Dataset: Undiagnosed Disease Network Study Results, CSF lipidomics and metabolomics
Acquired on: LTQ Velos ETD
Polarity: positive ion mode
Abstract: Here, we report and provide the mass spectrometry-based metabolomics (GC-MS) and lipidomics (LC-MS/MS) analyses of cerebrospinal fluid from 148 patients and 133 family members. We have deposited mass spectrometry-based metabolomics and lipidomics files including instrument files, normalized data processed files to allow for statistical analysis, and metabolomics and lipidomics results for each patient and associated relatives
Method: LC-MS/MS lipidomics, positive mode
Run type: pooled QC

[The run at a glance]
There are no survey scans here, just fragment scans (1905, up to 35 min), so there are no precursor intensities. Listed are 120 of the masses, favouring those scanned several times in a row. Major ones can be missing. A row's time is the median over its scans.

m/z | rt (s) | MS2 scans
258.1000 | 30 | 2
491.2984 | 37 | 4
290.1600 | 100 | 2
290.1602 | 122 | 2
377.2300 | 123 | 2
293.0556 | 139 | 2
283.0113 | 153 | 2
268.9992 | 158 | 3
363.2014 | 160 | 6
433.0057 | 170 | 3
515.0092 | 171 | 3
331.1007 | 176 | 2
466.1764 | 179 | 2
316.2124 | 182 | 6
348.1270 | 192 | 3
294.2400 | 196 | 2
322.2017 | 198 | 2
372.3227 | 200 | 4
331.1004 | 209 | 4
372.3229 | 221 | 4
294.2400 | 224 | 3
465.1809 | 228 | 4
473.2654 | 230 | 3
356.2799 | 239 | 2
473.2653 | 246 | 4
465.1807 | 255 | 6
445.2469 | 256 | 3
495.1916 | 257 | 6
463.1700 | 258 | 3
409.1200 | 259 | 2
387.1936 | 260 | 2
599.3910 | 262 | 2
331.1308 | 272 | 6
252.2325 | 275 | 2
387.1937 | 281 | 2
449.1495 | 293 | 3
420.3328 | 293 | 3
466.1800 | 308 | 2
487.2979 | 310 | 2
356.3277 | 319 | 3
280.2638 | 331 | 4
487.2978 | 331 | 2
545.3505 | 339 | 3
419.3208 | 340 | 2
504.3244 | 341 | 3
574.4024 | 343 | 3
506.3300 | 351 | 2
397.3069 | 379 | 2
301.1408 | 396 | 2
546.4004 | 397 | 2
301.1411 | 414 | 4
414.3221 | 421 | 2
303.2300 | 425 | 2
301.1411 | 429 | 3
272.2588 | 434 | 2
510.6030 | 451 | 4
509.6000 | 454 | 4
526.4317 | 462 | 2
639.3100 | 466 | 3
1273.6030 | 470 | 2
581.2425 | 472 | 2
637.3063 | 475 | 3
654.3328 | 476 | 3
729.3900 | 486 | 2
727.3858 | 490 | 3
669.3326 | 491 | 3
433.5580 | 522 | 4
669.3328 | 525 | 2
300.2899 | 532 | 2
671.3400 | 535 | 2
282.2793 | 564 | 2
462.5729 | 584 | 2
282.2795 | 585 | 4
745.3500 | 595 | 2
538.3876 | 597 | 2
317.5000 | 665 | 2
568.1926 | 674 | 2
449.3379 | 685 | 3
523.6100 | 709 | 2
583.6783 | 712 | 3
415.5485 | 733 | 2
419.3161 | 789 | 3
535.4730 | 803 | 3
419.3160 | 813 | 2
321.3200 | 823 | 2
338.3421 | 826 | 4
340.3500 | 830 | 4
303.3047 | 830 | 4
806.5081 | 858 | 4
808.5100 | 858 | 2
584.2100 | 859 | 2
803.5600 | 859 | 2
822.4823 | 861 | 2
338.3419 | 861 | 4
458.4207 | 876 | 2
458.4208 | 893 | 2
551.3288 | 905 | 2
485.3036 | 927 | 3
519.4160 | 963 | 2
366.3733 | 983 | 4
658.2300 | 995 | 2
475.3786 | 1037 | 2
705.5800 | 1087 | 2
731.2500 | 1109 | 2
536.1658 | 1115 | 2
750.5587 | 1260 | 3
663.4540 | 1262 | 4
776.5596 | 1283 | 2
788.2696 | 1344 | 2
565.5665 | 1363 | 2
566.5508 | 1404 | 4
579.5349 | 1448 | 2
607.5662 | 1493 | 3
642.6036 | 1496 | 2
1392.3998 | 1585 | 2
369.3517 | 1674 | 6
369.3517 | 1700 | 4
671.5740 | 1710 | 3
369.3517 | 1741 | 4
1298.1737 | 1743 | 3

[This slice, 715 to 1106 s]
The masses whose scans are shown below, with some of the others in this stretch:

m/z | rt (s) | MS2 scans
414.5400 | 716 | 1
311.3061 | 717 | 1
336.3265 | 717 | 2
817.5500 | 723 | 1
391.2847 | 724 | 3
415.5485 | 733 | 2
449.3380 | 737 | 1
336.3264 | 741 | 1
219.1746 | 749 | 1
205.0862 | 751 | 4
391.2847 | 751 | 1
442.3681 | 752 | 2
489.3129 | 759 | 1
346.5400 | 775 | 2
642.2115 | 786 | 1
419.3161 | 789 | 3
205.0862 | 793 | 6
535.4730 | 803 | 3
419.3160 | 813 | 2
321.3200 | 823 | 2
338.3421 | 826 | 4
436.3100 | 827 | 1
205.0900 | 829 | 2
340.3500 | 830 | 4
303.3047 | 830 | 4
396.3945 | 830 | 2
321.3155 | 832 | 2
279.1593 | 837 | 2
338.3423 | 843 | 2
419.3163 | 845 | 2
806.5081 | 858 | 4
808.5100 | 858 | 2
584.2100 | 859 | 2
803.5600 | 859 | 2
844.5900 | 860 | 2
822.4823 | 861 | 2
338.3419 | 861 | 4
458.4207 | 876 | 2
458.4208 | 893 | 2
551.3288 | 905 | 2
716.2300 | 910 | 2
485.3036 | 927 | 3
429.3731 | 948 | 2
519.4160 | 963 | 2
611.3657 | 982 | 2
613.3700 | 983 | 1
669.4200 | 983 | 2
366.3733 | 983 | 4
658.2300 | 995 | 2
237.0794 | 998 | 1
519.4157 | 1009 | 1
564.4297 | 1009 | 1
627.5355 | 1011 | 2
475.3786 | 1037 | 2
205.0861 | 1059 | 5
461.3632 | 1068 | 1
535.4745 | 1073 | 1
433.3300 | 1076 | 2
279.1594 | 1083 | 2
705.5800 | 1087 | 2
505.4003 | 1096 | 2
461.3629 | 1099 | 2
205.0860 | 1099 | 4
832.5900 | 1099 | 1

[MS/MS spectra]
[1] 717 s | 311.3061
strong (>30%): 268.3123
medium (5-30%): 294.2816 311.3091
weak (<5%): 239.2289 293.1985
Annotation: The ion is C19H39N2O+. This scan alone may not settle the call. Much of the strong signal is not assigned to this ion.

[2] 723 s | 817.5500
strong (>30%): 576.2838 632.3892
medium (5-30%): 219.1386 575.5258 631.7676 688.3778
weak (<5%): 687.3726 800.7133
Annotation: Tentative composition C48H73N4O7+. This scan alone may not settle the call. (p = 0.66).
Peak formulas, by exact mass:
m/z 219.1386 C14H19O2+

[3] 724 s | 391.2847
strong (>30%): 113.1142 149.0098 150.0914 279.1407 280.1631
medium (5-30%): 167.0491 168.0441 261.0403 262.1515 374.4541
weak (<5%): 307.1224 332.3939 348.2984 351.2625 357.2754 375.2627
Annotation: The ion is C24H39O4+. This scan alone may not settle the call. Much of the strong signal is not assigned to this ion.

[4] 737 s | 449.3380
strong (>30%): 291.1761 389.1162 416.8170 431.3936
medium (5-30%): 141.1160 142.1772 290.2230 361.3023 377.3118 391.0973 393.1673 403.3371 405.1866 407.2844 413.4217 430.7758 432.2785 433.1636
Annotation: Tentative composition C26H45N2O4+. This scan alone may not settle the call.

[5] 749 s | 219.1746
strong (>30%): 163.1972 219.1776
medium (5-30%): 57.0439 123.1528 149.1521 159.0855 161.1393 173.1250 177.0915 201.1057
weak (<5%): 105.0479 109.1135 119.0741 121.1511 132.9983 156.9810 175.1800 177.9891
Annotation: No formula scored well. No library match.

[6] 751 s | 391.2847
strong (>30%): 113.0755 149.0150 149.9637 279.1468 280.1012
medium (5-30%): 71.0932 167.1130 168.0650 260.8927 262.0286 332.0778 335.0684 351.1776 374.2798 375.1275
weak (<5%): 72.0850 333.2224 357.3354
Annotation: Tentative composition C24H39O4+. This scan alone may not settle the call. Much of the strong signal is not assigned to this ion.

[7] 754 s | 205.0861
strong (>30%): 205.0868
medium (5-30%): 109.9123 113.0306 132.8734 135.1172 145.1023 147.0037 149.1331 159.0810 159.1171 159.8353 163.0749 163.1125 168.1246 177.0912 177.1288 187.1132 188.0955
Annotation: Tentative composition C12H13O3+. This scan alone may not settle the call.

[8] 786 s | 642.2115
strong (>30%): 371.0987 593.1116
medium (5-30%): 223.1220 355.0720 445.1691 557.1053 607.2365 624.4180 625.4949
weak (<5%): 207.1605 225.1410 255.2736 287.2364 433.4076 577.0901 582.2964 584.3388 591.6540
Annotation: Likely siloxane background ion. This scan alone may not settle the call. (p = 0.93)

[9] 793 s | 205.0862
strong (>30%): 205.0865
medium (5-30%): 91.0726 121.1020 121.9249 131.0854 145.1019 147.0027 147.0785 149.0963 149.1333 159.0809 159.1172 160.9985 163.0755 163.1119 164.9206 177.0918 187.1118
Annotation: Tentative composition C12H13O3+. This scan alone may not settle the call.

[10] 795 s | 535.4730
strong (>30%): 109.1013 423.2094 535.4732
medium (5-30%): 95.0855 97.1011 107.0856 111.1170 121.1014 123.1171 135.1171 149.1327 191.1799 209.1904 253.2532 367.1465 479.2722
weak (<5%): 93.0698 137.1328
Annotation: The ion is C34H63O4+. (p = 0.95). Class: Glycerolipids.
Peak formulas, by exact mass:
m/z 93.0698 C7H9+
m/z 95.0855 C7H11+
m/z 97.1011 C7H13+
m/z 107.0856 C8H11+
m/z 109.1013 C8H13+
m/z 111.1170 C8H15+
m/z 121.1014 C9H13+
m/z 123.1171 C9H15+
m/z 135.1171 C10H15+
m/z 137.1328 C10H17+
m/z 149.1327 C11H17+
m/z 191.1799 C14H23+
m/z 209.1904 C14H25O+
m/z 253.2532 C17H33O+
m/z 535.4732 precursor

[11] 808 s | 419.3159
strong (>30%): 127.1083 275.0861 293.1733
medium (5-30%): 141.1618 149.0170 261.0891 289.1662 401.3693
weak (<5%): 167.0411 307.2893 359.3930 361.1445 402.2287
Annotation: Tentative composition C26H43O4+. This scan alone may not settle the call. Much of the strong signal is not assigned to this ion.

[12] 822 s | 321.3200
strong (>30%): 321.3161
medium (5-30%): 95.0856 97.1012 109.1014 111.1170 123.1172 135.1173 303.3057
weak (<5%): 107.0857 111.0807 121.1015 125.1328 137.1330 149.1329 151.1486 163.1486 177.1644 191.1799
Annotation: Low-mass fragments fit 121.1015 C9H13+, 111.1170 C8H15+, 109.1014 C8H13+, 107.0857 C8H11+, 97.1012 C7H13+, 95.0856 C7H11+. No formula scored well. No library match.

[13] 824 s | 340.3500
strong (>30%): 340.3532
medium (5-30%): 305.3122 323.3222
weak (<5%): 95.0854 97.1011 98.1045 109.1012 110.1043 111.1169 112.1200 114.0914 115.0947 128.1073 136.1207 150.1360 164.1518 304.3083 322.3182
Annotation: Neutral losses: NH3 to 323.3222, H2O + NH3 to 305.3122. Low-mass fragments fit 111.1169 C8H15+, 109.1012 C8H13+, 97.1011 C7H13+, 95.0854 C7H11+. No formula scored well. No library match.

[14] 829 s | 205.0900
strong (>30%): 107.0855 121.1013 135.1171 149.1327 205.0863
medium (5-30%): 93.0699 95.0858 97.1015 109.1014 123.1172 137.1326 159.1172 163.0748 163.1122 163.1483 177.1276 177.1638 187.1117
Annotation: Low-mass fragments fit 123.1172 C9H15+, 109.1014 C8H13+, 97.1015 C7H13+, 95.0858 C7H11+. No formula scored well. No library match.

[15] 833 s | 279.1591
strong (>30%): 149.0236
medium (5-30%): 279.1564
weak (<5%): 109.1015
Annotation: Tentatively Dibutyl phthalate, CCCCOC(=O)c1ccccc1C(=O)OCCCC or a related isomer (C16H22O4, [M+H]+). (p = 0.52).
Peak formulas, by exact mass:
m/z 149.0236 C8H5O3+ (C8H18O lost)
m/z 279.1564 precursor

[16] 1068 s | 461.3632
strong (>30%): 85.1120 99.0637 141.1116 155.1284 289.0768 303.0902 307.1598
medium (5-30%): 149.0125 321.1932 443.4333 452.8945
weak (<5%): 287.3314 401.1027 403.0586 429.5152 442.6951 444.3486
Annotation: The ion is C29H49O4+. This scan alone may not settle the call. Much of the strong signal is not assigned to this ion.

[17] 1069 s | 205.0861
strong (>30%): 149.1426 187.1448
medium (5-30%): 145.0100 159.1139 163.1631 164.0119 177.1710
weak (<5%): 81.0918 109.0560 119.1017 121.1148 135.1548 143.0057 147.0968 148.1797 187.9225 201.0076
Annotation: Tentative composition C12H13O3+. This scan alone may not settle the call. Much of the strong signal is not assigned to this ion.

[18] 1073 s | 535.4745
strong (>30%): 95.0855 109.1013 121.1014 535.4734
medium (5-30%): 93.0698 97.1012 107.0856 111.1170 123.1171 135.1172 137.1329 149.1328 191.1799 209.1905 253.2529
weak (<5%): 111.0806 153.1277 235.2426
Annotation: Tentative composition C34H63O4+.
Peak formulas, by exact mass:
m/z 93.0698 C7H9+
m/z 95.0855 C7H11+
m/z 97.1012 C7H13+
m/z 107.0856 C8H11+
m/z 109.1013 C8H13+
m/z 111.0806 C7H11O+
m/z 111.1170 C8H15+
m/z 121.1014 C9H13+
m/z 123.1171 C9H15+
m/z 135.1172 C10H15+
m/z 137.1329 C10H17+
m/z 149.1328 C11H17+
m/z 153.1277 C10H17O+
m/z 191.1799 C14H23+
m/z 209.1905 C14H25O+
m/z 235.2426 C17H31+
m/z 253.2529 C17H33O+
m/z 535.4734 precursor

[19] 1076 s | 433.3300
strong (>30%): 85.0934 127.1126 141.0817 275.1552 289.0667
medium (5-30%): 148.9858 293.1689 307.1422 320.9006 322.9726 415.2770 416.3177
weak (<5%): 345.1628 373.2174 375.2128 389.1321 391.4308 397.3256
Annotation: Tentative composition C27H45O4+. This scan alone may not settle the call. Much of the strong signal is not assigned to this ion.

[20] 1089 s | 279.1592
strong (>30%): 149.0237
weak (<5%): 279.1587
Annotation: C16H23O4+; most likely C16H22O4 as [M+H]+. No structure assigned. (p = 0.85). Class: Benzene and substituted derivatives.
Peak formulas, by exact mass:
m/z 149.0237 C8H5O3+ (C8H18O lost)
m/z 279.1587 precursor

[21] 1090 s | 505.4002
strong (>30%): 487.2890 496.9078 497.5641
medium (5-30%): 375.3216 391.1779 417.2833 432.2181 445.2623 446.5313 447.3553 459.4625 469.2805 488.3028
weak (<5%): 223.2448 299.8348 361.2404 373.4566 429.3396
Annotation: Tentative composition C30H53N2O4+. This scan alone may not settle the call. Much of the strong signal is not assigned to this ion.

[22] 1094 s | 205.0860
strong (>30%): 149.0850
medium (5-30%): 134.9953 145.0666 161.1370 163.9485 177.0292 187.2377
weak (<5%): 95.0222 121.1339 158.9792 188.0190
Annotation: Tentative composition C12H13O3+. This scan alone may not settle the call. Much of the strong signal is not assigned to this ion.

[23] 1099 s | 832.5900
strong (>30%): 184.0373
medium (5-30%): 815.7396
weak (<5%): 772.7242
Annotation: C48H83NO8P+; most likely C48H82NO8P as [M+H]+. No structure assigned. This scan alone may not settle the call. (p = 0.88).
Peak formulas, by exact mass:
m/z 184.0373 C4H11NO5P+

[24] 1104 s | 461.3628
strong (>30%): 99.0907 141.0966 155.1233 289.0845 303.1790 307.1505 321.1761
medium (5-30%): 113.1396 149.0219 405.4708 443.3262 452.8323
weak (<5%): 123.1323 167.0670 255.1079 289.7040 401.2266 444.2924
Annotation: The ion is C29H49O4+. This scan alone may not settle the call. Much of the strong signal is not assigned to this ion.

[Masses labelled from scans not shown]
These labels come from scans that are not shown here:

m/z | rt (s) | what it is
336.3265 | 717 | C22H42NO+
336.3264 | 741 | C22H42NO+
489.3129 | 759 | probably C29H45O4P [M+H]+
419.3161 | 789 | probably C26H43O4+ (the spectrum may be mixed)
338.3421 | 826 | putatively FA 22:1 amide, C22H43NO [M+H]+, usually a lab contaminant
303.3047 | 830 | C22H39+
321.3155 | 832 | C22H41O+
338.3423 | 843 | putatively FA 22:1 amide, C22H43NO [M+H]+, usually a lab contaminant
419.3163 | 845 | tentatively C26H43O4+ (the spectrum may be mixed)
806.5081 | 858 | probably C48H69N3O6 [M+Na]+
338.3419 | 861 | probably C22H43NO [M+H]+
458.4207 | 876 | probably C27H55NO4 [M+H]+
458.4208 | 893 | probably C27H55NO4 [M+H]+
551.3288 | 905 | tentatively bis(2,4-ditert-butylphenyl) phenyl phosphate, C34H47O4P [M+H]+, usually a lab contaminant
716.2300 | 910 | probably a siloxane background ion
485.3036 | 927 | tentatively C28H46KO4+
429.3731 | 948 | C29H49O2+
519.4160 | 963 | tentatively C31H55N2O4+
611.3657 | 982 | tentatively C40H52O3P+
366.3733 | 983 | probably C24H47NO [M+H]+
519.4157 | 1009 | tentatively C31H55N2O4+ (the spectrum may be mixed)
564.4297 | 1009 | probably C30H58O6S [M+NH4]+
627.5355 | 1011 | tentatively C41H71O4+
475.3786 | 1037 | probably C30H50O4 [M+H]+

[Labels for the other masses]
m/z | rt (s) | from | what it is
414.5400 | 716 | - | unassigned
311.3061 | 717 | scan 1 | probably C19H39N2O+ (the spectrum may be mixed)
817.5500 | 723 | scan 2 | tentatively C48H73N4O7+
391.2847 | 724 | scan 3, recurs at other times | probably C24H39O4+ (the spectrum may be mixed) (perhaps background, or a peak's tail)
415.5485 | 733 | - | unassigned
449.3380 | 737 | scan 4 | tentatively C26H45N2O4+
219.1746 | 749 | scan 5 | unassigned
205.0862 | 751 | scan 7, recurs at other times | tentatively C12H13O3+ (perhaps background, or a peak's tail)
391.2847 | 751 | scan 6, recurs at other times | tentatively C24H39O4+ (the spectrum may be mixed) (perhaps background, or a peak's tail)
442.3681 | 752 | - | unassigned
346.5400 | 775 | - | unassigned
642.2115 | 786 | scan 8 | probably a siloxane background ion
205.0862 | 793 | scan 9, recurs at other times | tentatively C12H13O3+ (perhaps background, or a peak's tail)
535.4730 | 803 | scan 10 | C34H63O4+
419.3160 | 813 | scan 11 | tentatively C26H43O4+ (the spectrum may be mixed)
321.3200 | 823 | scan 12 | unassigned
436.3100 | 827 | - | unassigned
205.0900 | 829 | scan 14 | unassigned
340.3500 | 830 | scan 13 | unassigned
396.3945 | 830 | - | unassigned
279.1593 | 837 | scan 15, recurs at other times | tentatively Dibutyl phthalate or an isomer, C16H22O4 [M+H]+, usually a lab contaminant (perhaps background, or a peak's tail)
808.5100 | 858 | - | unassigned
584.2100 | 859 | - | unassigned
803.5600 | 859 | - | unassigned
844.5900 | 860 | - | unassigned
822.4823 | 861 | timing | probably [M+K]+ of the molecule that gives 806.5081 (C48H69N3O6)
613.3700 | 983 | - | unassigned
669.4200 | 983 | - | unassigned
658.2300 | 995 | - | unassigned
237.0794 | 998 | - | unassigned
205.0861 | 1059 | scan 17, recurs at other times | tentatively C12H13O3+ (the spectrum may be mixed) (perhaps background, or a peak's tail)
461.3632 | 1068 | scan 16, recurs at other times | probably C29H49O4+ (the spectrum may be mixed) (perhaps background, or a peak's tail)
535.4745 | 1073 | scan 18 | tentatively C34H63O4+
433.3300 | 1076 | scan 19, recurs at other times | tentatively C27H45O4+ (the spectrum may be mixed) (perhaps background, or a peak's tail)
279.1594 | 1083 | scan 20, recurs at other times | probably C16H22O4 [M+H]+ (perhaps background, or a peak's tail)
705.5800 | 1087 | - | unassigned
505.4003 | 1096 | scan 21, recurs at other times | tentatively C30H53N2O4+ (the spectrum may be mixed) (perhaps background, or a peak's tail)
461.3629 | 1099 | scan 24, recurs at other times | probably C29H49O4+ (the spectrum may be mixed) (perhaps background, or a peak's tail)
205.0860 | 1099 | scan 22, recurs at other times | tentatively C12H13O3+ (the spectrum may be mixed) (perhaps background, or a peak's tail)
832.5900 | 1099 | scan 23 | probably C48H82NO8P [M+H]+

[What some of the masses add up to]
- At 858 s, 2 masses probably come from one molecule, C48H69N3O6: 806.5081 [M+Na]+ and 822.4823 [M+K]+.